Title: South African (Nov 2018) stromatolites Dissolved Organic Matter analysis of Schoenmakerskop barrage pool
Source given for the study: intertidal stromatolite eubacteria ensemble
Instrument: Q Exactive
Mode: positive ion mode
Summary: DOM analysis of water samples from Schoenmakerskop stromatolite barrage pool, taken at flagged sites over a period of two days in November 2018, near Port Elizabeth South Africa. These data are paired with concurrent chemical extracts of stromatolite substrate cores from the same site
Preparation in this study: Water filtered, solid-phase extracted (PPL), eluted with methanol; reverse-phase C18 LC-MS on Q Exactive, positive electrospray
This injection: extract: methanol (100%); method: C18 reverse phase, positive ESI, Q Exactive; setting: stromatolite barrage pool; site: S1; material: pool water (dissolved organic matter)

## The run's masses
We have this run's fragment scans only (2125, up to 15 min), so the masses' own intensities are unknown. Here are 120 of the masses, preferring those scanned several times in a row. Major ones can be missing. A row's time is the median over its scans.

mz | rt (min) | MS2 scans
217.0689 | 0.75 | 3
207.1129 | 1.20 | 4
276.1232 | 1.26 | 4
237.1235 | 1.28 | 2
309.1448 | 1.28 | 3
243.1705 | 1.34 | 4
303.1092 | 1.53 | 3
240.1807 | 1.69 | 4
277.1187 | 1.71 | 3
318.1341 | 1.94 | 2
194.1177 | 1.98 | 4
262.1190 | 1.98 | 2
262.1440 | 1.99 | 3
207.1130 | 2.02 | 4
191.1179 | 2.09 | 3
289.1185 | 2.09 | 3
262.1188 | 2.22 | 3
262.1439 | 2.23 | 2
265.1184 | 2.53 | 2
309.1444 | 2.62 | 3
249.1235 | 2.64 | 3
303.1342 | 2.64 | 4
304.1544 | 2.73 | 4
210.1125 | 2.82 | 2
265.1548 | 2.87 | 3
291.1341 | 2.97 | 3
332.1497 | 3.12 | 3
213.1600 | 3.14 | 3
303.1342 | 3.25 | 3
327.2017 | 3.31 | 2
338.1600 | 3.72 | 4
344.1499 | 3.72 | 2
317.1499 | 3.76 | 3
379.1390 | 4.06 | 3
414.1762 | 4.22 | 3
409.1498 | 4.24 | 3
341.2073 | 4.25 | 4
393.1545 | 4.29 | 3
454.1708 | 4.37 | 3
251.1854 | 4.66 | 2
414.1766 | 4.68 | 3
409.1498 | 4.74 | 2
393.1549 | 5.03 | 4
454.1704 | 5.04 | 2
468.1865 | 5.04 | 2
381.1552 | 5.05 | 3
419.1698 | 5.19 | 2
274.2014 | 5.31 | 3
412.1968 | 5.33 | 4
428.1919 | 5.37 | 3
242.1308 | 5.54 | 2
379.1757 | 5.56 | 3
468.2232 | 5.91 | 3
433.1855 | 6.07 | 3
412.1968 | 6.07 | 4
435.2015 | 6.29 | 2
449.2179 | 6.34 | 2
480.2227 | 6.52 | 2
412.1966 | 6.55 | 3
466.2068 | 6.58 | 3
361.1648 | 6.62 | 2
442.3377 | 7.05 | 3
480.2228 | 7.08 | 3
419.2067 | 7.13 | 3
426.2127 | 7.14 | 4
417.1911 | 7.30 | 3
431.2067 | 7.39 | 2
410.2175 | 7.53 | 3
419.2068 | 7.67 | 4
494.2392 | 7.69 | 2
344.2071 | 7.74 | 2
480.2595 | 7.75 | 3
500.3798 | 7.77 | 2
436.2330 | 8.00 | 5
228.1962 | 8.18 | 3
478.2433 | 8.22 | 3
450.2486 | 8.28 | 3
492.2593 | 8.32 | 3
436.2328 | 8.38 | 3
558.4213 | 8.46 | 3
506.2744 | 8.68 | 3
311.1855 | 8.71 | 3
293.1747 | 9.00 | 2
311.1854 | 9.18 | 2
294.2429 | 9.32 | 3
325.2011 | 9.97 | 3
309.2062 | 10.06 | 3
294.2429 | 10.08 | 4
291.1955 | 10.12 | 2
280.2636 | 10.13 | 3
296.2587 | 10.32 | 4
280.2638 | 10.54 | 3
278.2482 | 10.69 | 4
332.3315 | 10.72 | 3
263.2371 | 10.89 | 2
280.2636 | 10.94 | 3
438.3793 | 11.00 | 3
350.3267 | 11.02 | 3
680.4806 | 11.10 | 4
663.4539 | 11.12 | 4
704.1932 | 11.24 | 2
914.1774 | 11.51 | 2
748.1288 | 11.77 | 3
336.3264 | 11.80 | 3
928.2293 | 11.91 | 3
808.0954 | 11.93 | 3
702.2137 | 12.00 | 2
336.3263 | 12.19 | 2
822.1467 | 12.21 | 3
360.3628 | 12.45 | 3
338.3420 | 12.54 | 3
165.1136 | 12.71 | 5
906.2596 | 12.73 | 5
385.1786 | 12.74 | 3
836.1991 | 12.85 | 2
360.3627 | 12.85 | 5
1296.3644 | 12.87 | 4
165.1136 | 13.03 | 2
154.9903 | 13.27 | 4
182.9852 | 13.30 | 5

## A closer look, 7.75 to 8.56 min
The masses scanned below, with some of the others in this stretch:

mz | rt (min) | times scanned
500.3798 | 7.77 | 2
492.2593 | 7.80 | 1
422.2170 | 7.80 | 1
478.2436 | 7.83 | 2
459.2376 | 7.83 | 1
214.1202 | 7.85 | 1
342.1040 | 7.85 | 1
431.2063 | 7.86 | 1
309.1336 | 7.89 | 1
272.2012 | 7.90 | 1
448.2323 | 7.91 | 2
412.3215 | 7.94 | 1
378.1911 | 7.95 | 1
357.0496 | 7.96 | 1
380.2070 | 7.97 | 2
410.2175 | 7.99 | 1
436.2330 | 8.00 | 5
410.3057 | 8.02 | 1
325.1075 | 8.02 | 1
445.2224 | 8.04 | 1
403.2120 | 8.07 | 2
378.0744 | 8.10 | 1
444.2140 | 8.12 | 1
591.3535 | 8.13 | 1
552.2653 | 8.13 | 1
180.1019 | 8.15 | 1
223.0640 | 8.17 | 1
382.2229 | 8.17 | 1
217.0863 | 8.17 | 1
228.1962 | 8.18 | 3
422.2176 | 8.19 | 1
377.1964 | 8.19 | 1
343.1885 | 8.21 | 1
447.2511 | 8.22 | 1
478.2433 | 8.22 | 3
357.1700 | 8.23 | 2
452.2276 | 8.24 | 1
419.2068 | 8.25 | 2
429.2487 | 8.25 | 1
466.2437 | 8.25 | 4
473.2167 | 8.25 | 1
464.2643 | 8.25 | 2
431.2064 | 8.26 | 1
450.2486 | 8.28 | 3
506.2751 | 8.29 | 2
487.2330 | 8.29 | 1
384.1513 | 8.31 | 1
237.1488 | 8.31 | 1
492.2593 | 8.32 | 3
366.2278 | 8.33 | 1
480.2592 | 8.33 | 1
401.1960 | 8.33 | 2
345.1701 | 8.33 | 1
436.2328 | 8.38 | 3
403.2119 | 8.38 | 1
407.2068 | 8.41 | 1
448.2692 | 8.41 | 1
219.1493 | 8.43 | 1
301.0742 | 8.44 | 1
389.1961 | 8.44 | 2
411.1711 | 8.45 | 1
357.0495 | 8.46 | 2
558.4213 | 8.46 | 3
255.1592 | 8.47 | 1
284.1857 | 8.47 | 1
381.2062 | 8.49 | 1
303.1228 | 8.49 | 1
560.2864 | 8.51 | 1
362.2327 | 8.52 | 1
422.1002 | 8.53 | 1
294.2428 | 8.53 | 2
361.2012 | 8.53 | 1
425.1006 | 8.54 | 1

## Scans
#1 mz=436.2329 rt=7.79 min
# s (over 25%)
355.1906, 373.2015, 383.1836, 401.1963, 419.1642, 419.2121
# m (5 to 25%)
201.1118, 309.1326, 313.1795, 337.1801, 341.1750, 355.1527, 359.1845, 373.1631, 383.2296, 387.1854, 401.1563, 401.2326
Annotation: Ion C23H34NO7+, likely [M+NH4]+ of C23H30O7; structure open. Estimated probability 0.93.
Annotated peaks: 201.1118 C10H17O4+; 309.1326 C16H21O6+ (loss of C7H13NO); 313.1795 C20H25O3+ (loss of C3H9NO4); 337.1801 C22H25O3+; 341.1750 C21H25O4+; 355.1906 C22H27O4+; 359.1845 C21H27O5+ (loss of C2H7NO2); 373.2015 C22H29O5+ (loss of CH5NO2); 383.2296 C20H33NO6+•; 401.1963 C23H29O6+ (loss of H2O + NH3)

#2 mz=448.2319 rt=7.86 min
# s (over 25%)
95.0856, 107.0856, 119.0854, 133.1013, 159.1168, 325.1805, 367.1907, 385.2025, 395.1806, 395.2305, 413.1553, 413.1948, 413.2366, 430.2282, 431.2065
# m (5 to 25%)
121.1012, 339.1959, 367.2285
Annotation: Best ion formula, uncertain: C24H34NO7+. Estimated probability 0.79.
Annotated peaks: 95.0856 C7H11+; 107.0856 C8H11+; 119.0854 C9H11+; 121.1012 C9H13+; 133.1013 C10H13+; 159.1168 C12H15+; 325.1805 C21H25O3+ (loss of C3H9NO4); 339.1959 C22H27O3+ (loss of C2H7NO4); 367.1907 C23H27O4+; 395.2305 C21H33NO6+•; 413.1948 C24H29O6+ (loss of H2O + NH3); 431.2065 C24H31O7+ (loss of NH3)

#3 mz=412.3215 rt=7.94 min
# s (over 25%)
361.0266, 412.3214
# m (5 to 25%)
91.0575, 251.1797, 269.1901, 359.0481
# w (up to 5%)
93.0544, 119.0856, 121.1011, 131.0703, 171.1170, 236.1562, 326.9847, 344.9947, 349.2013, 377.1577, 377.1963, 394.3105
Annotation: Ion formula C27H42NO2+; adduct and structure open.

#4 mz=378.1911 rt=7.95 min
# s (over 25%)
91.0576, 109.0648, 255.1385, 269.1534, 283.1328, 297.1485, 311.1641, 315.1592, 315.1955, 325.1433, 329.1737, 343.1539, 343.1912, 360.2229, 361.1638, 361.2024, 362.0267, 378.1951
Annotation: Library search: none. Formula: undetermined. Precursor loses NH3 to 361.1638, H2O + NH3 to 343.1539. Small ions: 109.0648 C7H9O+.

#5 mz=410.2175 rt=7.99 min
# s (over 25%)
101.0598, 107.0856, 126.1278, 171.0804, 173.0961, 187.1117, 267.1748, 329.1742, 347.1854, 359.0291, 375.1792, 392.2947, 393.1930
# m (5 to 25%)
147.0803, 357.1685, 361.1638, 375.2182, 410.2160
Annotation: Ion formula C21H32NO7+; adduct and structure open. Estimated probability 0.93.
Annotated peaks: 101.0598 C5H9O2+; 107.0856 C8H11+; 147.0803 C10H11O+; 171.0804 C12H11O+; 173.0961 C12H13O+; 187.1117 C13H15O+; 267.1748 C19H23O+; 329.1742 C20H25O4+; 347.1854 C20H27O5+ (loss of CH5NO2); 357.1685 C21H25O5+ (loss of 2 H2O + NH3); 361.1638 C20H25O6+; 375.1792 C21H27O6+ (loss of H2O + NH3); 410.2160 C21H32NO7+ precursor

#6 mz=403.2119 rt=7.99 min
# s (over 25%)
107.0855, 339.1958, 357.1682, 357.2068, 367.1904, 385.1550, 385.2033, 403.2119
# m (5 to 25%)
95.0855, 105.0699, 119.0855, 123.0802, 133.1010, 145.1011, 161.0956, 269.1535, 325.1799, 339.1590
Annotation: Ion formula C23H31O6+; adduct and structure open. Estimated probability 0.99.
Annotated peaks: 95.0855 C7H11+; 105.0699 C8H9+; 107.0855 C8H11+; 119.0855 C9H11+; 123.0802 C8H11O+; 133.1010 C10H13+; 145.1011 C11H13+; 161.0956 C11H13O+; 269.1535 C18H21O2+ (loss of C5H10O4); 325.1799 C21H25O3+ (loss of C2H6O3); 339.1590 C21H23O4+; 339.1958 C22H27O3+ (loss of CH2O2 + H2O); 357.2068 C22H29O4+ (loss of CH2O2); 367.1904 C23H27O4+ (loss of 2 H2O); 403.2119 C23H31O6+ precursor

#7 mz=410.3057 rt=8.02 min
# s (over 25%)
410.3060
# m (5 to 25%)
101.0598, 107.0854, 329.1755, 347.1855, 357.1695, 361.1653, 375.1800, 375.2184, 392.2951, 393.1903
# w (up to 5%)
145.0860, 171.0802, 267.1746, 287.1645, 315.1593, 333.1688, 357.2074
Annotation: Ion C27H40NO2+, likely [M+H]+ of C27H39NO2; structure open.

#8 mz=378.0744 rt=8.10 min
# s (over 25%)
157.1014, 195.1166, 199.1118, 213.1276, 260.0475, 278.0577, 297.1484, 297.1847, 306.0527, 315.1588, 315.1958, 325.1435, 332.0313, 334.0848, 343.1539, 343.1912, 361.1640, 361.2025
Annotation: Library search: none. Formula: undetermined. Precursor loses CO2 to 334.0848, C2H6O to 332.0313. Small ions: 157.1014 C12H13+.

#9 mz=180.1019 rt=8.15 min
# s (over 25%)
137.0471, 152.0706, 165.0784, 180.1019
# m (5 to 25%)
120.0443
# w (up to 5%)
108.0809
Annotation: Tentatively ethyl 4-(methylamino)benzoate, CCOC(=O)c1ccc(NC)cc1 (C10H13NO2, [M+H]+). Estimated probability 0.54. Likely class: Benzene and substituted derivatives.
Annotated peaks: 120.0443 C7H6NO+ (loss of C3H8O); 137.0471 C7H7NO2+•; 152.0706 C8H10NO2+ (loss of C2H4); 165.0784 C9H11NO2+•; 180.1019 C10H14NO2+ precursor
Structure candidates for C10H13NO2 [M+H]+, most likely first: 0.54 ethyl 4-(methylamino)benzoate, CCOC(=O)c1ccc(NC)cc1; 0.46 not listed

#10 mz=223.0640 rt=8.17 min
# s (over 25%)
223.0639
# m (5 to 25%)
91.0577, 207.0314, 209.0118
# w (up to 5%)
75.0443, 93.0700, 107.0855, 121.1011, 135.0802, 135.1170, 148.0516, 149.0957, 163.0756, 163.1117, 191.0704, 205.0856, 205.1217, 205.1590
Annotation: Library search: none. Formula: undetermined. Small ions: 149.0957 C10H13O+, 135.0802 C9H11O+, 107.0855 C8H11+, 93.0700 C7H9+, 75.0443 C3H7O2+.

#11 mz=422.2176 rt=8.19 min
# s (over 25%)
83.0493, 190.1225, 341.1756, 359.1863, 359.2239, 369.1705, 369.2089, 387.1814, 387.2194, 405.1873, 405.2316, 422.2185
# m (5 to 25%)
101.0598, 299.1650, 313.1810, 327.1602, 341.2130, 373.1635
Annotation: Best ion formula, uncertain: C22H32NO7+. Estimated probability 0.82.
Annotated peaks: 83.0493 C5H7O+; 101.0598 C5H9O2+; 190.1225 C12H16NO+; 299.1650 C19H23O3+ (loss of C3H9NO4); 327.1602 C20H23O4+; 341.1756 C21H25O4+; 359.1863 C21H27O5+ (loss of CH5NO2); 369.1705 C22H25O5+ (loss of 2 H2O + NH3); 373.1635 C21H25O6+; 387.1814 C22H27O6+ (loss of H2O + NH3); 422.2185 C22H32NO7+ precursor

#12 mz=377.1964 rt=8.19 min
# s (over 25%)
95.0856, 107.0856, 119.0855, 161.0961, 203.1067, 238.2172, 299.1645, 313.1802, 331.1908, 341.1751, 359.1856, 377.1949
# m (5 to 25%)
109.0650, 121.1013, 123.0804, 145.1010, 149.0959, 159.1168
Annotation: Ion C21H29O6+, likely [M+H]+ of C21H28O6; structure open. Estimated probability 0.88. Likely class: Prenol lipids.
Annotated peaks: 95.0856 C7H11+; 107.0856 C8H11+; 109.0650 C7H9O+; 119.0855 C9H11+; 121.1013 C9H13+; 123.0804 C8H11O+; 145.1010 C11H13+; 149.0959 C10H13O+; 159.1168 C12H15+; 161.0961 C11H13O+; 203.1067 C13H15O2+ (loss of C8H14O4); 299.1645 C19H23O3+ (loss of C2H6O3); 313.1802 C20H25O3+ (loss of CH2O2 + H2O); 331.1908 C20H27O4+ (loss of CH2O2); 341.1751 C21H25O4+ (loss of 2 H2O); 359.1856 C21H27O5+ (loss of H2O); 377.1949 C21H29O6+ precursor

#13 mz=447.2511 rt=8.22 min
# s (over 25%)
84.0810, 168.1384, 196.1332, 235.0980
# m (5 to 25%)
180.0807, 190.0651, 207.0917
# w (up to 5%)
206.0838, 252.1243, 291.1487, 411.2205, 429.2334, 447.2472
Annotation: Likely CCCCC(=O)NC1(C(=O)NCc2ccc(-c3ccccc3-c3nn[nH]n3)cc2)CCCC1 (C25H30N6O2, [M+H]+). Estimated probability 0.72.
Annotated peaks: 84.0810 C5H10N+; 168.1384 C10H18NO+ from *C1(NC(=O)CCCC)CCCC1; 180.0807 C13H10N+; 190.0651 C14H8N+; 196.1332 C11H18NO2+ from *C(=O)C1(NC(=O)CCCC)CCCC1; 207.0917 C14H11N2+; 235.0980 C14H11N4+ from *Cc1ccc(-c2ccccc2-c2nn[nH]n2)cc1; 252.1243 C14H14N5+ from *NCc1ccc(-c2ccccc2-c2nn[nH]n2)cc1; 447.2472 C25H31N6O2+ precursor
Structure candidates for C25H30N6O2 [M+H]+, most likely first: 0.72 CCCCC(=O)NC1(C(=O)NCc2ccc(-c3ccccc3-c3nn[nH]n3)cc2)CCCC1; 0.28 not listed

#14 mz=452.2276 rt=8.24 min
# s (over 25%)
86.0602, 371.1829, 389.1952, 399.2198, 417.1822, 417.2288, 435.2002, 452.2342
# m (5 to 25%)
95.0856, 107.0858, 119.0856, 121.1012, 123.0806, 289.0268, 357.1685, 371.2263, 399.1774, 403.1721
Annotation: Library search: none. Formula: undetermined. Precursor loses NH3 to 435.2002. Small ions: 123.0806 C8H11O+, 121.1012 C9H13+, 119.0856 C9H11+, 107.0858 C8H11+, 95.0856 C7H11+, 86.0602 C4H8NO+.

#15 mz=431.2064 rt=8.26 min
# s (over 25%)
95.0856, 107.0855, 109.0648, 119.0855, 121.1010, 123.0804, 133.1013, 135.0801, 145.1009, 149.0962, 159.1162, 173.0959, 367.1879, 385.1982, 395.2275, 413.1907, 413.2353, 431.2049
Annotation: Ion formula C24H31O7+; adduct and structure open. Estimated probability 0.95.
Annotated peaks: 95.0856 C7H11+; 107.0855 C8H11+; 109.0648 C7H9O+; 119.0855 C9H11+; 121.1010 C9H13+; 123.0804 C8H11O+; 133.1013 C10H13+; 135.0801 C9H11O+; 145.1009 C11H13+; 149.0962 C10H13O+; 159.1162 C12H15+; 173.0959 C12H13O+; 431.2049 C24H31O7+ precursor

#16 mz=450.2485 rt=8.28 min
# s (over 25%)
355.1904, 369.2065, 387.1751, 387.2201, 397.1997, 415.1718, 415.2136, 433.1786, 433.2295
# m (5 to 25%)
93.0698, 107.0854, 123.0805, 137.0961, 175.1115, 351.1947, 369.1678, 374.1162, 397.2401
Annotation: Ion C24H36NO7+, likely [M+NH4]+ of C24H32O7; structure open. Estimated probability 0.87.
Annotated peaks: 93.0698 C7H9+; 107.0854 C8H11+; 123.0805 C8H11O+; 137.0961 C9H13O+; 175.1115 C12H15O+; 351.1947 C23H27O3+; 355.1904 C22H27O4+; 369.2065 C23H29O4+; 397.1997 C24H29O5+ (loss of 2 H2O + NH3)

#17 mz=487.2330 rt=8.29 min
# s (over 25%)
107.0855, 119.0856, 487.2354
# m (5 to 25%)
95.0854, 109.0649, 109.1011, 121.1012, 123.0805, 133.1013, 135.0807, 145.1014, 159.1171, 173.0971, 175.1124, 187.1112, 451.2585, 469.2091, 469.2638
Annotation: Ion formula C27H35O8+; adduct and structure open. This scan alone may not settle the call. Estimated probability 0.96.
Annotated peaks: 95.0854 C7H11+; 107.0855 C8H11+; 109.0649 C7H9O+; 109.1011 C8H13+; 119.0856 C9H11+; 121.1012 C9H13+; 123.0805 C8H11O+; 133.1013 C10H13+; 135.0807 C9H11O+; 145.1014 C11H13+; 159.1171 C12H15+; 175.1124 C12H15O+; 187.1112 C13H15O+; 487.2354 C27H35O8+ precursor

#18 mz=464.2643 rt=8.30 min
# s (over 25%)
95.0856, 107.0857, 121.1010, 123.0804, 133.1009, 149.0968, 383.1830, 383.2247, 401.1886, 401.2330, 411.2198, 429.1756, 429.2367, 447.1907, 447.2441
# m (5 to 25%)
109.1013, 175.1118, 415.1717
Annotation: Ion C25H38NO7+, likely [M+NH4]+ of C25H34O7; structure open. Estimated probability 0.94.
Annotated peaks: 95.0856 C7H11+; 107.0857 C8H11+; 109.1013 C8H13+; 121.1010 C9H13+; 123.0804 C8H11O+; 133.1009 C10H13+; 149.0968 C10H13O+; 175.1118 C12H15O+; 401.2330 C24H33O5+ (loss of CH5NO2)

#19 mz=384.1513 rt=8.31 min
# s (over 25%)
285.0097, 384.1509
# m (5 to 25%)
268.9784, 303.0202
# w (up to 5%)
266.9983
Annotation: Likely siloxane background ion. Estimated probability 0.95.

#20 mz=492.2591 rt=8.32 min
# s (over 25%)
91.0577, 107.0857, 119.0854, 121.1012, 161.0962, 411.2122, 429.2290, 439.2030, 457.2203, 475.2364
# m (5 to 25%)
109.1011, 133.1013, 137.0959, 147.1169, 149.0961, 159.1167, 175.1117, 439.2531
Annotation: Ion C26H38NO8+, likely [M+NH4]+ of C26H34O8; structure open. Estimated probability 0.92.
Annotated peaks: 107.0857 C8H11+; 109.1011 C8H13+; 119.0854 C9H11+; 121.1012 C9H13+; 133.1013 C10H13+; 137.0959 C9H13O+; 147.1169 C11H15+; 149.0961 C10H13O+; 159.1167 C12H15+; 161.0962 C11H13O+; 175.1117 C12H15O+

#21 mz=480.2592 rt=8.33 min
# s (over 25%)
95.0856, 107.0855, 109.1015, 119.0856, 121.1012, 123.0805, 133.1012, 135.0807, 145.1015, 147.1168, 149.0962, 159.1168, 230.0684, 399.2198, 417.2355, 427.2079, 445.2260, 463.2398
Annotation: Ion formula C25H38NO8+; adduct and structure open. Estimated probability 0.98.
Annotated peaks: 95.0856 C7H11+; 107.0855 C8H11+; 109.1015 C8H13+; 119.0856 C9H11+; 121.1012 C9H13+; 123.0805 C8H11O+; 133.1012 C10H13+; 135.0807 C9H11O+; 145.1015 C11H13+; 147.1168 C11H15+; 149.0962 C10H13O+; 159.1168 C12H15+; 417.2355 C20H35NO8+•

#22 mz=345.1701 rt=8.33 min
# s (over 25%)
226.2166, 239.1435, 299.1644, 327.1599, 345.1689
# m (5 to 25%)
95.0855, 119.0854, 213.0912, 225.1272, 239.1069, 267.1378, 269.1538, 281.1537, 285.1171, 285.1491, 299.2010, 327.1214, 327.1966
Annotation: Ion formula C20H25O5+; adduct and structure open. Estimated probability 1.00.
Annotated peaks: 95.0855 C7H11+; 119.0854 C9H11+; 213.0912 C14H13O2+ (loss of C6H12O3); 225.1272 C16H17O+ (loss of C4H8O4); 239.1069 C16H15O2+ (loss of C4H10O3); 239.1435 C17H19O+ (loss of C3H6O4); 267.1378 C18H19O2+ (loss of C2H6O3); 269.1538 C18H21O2+ (loss of C2H4O3); 281.1537 C19H21O2+ (loss of CH2O2 + H2O); 285.1491 C18H21O3+ (loss of C2H4O2); 299.1644 C19H23O3+ (loss of CH2O2); 327.1599 C20H23O4+ (loss of H2O); 345.1689 C20H25O5+ precursor

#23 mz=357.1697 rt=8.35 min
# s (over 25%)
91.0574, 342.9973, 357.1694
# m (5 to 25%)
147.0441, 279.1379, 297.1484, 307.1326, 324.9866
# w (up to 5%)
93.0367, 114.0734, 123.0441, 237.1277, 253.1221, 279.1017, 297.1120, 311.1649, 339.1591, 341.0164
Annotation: Best ion formula, uncertain: C21H25O5+. Much of the strong signal is not assigned to this ion.

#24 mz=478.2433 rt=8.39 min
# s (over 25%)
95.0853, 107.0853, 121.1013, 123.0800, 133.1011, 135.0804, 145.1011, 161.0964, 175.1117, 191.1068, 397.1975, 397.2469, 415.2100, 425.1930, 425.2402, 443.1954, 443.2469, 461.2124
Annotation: Ion formula C25H36NO8+; adduct and structure open. Estimated probability 0.97.
Annotated peaks: 95.0853 C7H11+; 107.0853 C8H11+; 121.1013 C9H13+; 123.0800 C8H11O+; 133.1011 C10H13+; 135.0804 C9H11O+; 145.1011 C11H13+; 161.0964 C11H13O+; 175.1117 C12H15O+; 191.1068 C12H15O2+; 425.2402 C22H35NO7+•

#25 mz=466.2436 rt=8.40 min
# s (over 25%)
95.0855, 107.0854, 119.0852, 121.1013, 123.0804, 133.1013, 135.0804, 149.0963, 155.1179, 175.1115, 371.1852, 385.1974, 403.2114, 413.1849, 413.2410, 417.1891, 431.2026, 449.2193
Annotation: Ion formula C24H36NO8+; adduct and structure open. This scan alone may not settle the call. Estimated probability 0.94.
Annotated peaks: 95.0855 C7H11+; 107.0854 C8H11+; 119.0852 C9H11+; 121.1013 C9H13+; 123.0804 C8H11O+; 133.1013 C10H13+; 135.0804 C9H11O+; 149.0963 C10H13O+; 175.1115 C12H15O+; 371.1852 C22H27O5+; 403.2114 C23H31O6+ (loss of CH5NO2); 413.2410 C21H35NO7+•

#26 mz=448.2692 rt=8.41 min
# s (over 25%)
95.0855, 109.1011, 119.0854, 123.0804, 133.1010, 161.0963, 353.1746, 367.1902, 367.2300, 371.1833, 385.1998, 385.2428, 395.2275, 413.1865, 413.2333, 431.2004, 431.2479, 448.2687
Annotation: Ion C25H38NO6+, likely [M+NH4]+ of C25H34O6; structure open. Estimated probability 0.91.
Annotated peaks: 95.0855 C7H11+; 109.1011 C8H13+; 119.0854 C9H11+; 123.0804 C8H11O+; 133.1010 C10H13+; 161.0963 C11H13O+; 353.1746 C22H25O4+; 367.1902 C23H27O4+; 385.1998 C23H29O5+; 413.2333 C25H33O5+ (loss of H2O + NH3); 448.2687 C25H38NO6+ precursor

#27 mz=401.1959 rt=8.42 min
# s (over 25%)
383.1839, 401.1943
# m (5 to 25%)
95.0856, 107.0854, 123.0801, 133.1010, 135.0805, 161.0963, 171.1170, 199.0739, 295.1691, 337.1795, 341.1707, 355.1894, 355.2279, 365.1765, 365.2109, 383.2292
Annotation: Ion C23H29O6+, likely [M+H]+ of C23H28O6; structure open. Estimated probability 0.83.
Annotated peaks: 95.0856 C7H11+; 107.0854 C8H11+; 123.0801 C8H11O+; 133.1010 C10H13+; 135.0805 C9H11O+; 161.0963 C11H13O+; 171.1170 C13H15+; 295.1691 C20H23O2+ (loss of C3H6O4); 337.1795 C22H25O3+ (loss of CH2O2 + H2O); 355.1894 C22H27O4+ (loss of CH2O2); 401.1943 C23H29O6+ precursor
Structure candidates for C23H28O6 [M+H]+, most likely first: 0.43 CC12CCC(=O)C=C1CC(C(=O)O)C1C3CCC4(CCC(=O)O4)C3(C)CC3OC312; 0.07 CC12CC3OC34C(C3CC5(CC(=O)CCC54C)OC3=O)C1CCC21CCC(=O)O1; 0.04 CC12CCC(=O)C=C1CC(C(=O)O)C1C2C(=O)CC2(C)C1CCC21CCC(=O)O1; 0.46 not listed

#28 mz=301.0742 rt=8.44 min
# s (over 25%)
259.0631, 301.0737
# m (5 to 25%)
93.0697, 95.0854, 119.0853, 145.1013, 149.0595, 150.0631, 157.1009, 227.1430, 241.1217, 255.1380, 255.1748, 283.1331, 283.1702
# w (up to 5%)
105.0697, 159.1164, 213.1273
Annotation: Likely Clobazam, CN1C(=O)CC(=O)N(c2ccccc2)c2cc(Cl)ccc21 or a close isomer (C16H13ClN2O2, [M+H]+). Estimated probability 0.82.
Annotated peaks: 93.0697 C7H9+; 105.0697 C8H9+ (loss of C8H5ClN2O2); 119.0853 C9H11+ (loss of C7H3ClN2O2); 149.0595 C9H9O2+ (loss of C7H5ClN2); 157.1009 C12H13+ (loss of C4HClN2O2); 259.0631 C14H12ClN2O+ (loss of C2H2O); 301.0737 C16H14ClN2O2+ precursor

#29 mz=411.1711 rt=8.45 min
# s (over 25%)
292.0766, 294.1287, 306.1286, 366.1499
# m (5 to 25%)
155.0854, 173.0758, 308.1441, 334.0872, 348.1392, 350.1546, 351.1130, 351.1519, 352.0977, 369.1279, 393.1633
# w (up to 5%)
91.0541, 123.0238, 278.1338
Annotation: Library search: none. Ranked ion formulas (unconfirmed): C23H24FN2O4+, score 0.11. Precursor loses CH3NO to 366.1499, C3H9N to 352.0977. Small ions: 155.0854 C12H11+.

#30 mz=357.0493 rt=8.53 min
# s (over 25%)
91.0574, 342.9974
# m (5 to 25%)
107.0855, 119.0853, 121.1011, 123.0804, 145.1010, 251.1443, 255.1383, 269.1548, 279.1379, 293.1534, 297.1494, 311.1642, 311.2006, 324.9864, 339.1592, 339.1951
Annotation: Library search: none. Formula: undetermined. Small ions: 145.1010 C11H13+, 123.0804 C8H11O+, 121.1011 C9H13+, 119.0853 C9H11+, 107.0855 C8H11+.

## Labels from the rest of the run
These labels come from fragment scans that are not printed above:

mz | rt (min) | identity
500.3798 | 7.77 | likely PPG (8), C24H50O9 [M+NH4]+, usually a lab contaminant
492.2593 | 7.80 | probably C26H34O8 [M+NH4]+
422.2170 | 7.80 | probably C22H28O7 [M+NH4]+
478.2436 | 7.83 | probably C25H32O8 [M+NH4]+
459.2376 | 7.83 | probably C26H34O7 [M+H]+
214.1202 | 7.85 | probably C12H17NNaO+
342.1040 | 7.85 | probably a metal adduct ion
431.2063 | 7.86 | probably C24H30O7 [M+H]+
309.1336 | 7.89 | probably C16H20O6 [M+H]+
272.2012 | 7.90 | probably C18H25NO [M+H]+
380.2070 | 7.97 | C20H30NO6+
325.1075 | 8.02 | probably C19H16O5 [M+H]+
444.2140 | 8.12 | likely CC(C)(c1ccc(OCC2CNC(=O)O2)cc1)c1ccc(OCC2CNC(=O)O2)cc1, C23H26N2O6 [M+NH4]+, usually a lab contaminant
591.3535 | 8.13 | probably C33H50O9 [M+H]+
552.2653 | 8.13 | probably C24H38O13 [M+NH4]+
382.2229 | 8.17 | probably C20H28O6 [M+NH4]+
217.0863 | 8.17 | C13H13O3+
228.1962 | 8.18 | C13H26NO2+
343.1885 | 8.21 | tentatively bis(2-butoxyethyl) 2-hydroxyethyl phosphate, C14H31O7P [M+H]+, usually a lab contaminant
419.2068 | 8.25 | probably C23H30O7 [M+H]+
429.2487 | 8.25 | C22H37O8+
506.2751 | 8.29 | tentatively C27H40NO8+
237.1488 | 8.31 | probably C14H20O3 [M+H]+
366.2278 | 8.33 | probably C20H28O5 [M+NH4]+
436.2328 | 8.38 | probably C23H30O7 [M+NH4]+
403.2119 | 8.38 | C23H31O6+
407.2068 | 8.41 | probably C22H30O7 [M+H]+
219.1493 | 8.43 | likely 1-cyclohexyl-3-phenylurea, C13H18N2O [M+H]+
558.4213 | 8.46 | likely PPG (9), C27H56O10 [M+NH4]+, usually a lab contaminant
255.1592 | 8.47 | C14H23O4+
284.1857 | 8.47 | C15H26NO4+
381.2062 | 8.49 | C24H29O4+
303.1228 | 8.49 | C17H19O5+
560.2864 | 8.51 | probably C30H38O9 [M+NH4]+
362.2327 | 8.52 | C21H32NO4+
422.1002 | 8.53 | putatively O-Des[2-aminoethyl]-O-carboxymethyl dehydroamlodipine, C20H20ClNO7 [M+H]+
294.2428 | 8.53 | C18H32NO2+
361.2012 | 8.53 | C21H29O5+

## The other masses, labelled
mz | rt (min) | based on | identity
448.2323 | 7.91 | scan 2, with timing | probably [M+NH4]+ of the molecule that gives 431.2063 (C24H30O7)
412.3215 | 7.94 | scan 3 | probably C27H42NO2+
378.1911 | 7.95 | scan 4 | unknown
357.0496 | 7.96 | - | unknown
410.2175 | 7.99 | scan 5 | C21H32NO7+
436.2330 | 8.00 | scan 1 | probably C23H30O7 [M+NH4]+
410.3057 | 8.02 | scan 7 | probably C27H39NO2 [M+H]+
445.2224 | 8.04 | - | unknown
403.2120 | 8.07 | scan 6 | C23H31O6+
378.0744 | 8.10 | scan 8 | unknown
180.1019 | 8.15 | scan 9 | tentatively ethyl 4-(methylamino)benzoate, C10H13NO2 [M+H]+
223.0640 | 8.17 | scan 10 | unknown
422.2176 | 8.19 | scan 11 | tentatively C22H32NO7+
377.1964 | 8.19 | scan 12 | probably C21H28O6 [M+H]+
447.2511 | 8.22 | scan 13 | likely CCCCC(=O)NC1(C(=O)NCc2ccc(-c3ccccc3-c3nn[nH]n3)cc2)CCCC1, C25H30N6O2 [M+H]+
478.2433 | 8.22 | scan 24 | C25H36NO8+
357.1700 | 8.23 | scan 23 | tentatively C21H25O5+ (the spectrum may be mixed)
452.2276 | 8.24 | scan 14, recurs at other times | unknown (perhaps background, or a peak's tail)
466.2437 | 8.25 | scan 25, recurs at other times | probably C24H36NO8+ (perhaps background, or a peak's tail)
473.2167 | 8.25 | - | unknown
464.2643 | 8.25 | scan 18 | probably C25H34O7 [M+NH4]+
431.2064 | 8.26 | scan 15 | C24H31O7+
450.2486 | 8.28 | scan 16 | probably C24H32O7 [M+NH4]+
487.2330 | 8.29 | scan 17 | probably C27H35O8+
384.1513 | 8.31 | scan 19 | probably a siloxane background ion
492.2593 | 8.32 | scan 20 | probably C26H34O8 [M+NH4]+
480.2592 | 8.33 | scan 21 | C25H38NO8+
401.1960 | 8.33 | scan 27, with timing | probably [M+H-H2O]+ of the molecule that gives 436.2328 (C23H30O7)
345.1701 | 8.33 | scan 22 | C20H25O5+
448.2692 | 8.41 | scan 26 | probably C25H34O6 [M+NH4]+
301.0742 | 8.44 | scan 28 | likely Clobazam or an isomer, C16H13ClN2O2 [M+H]+
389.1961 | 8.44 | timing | probably [M+H-H2O]+ of the molecule that gives 407.2068 (C22H30O7)
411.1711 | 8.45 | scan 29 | unknown
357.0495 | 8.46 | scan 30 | unknown
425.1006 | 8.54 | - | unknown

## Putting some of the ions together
- At 7.86 min, 2 masses probably come from one molecule, C24H30O7: 431.2063 [M+H]+ and 448.2323 [M+NH4]+.
- At 8.38 min, 2 masses probably come from one molecule, C23H30O7: 436.2328 [M+NH4]+ and 401.1960 [M+H-H2O]+.
- At 8.41 min, 2 masses probably come from one molecule, C22H30O7: 407.2068 [M+H]+ and 389.1961 [M+H-H2O]+.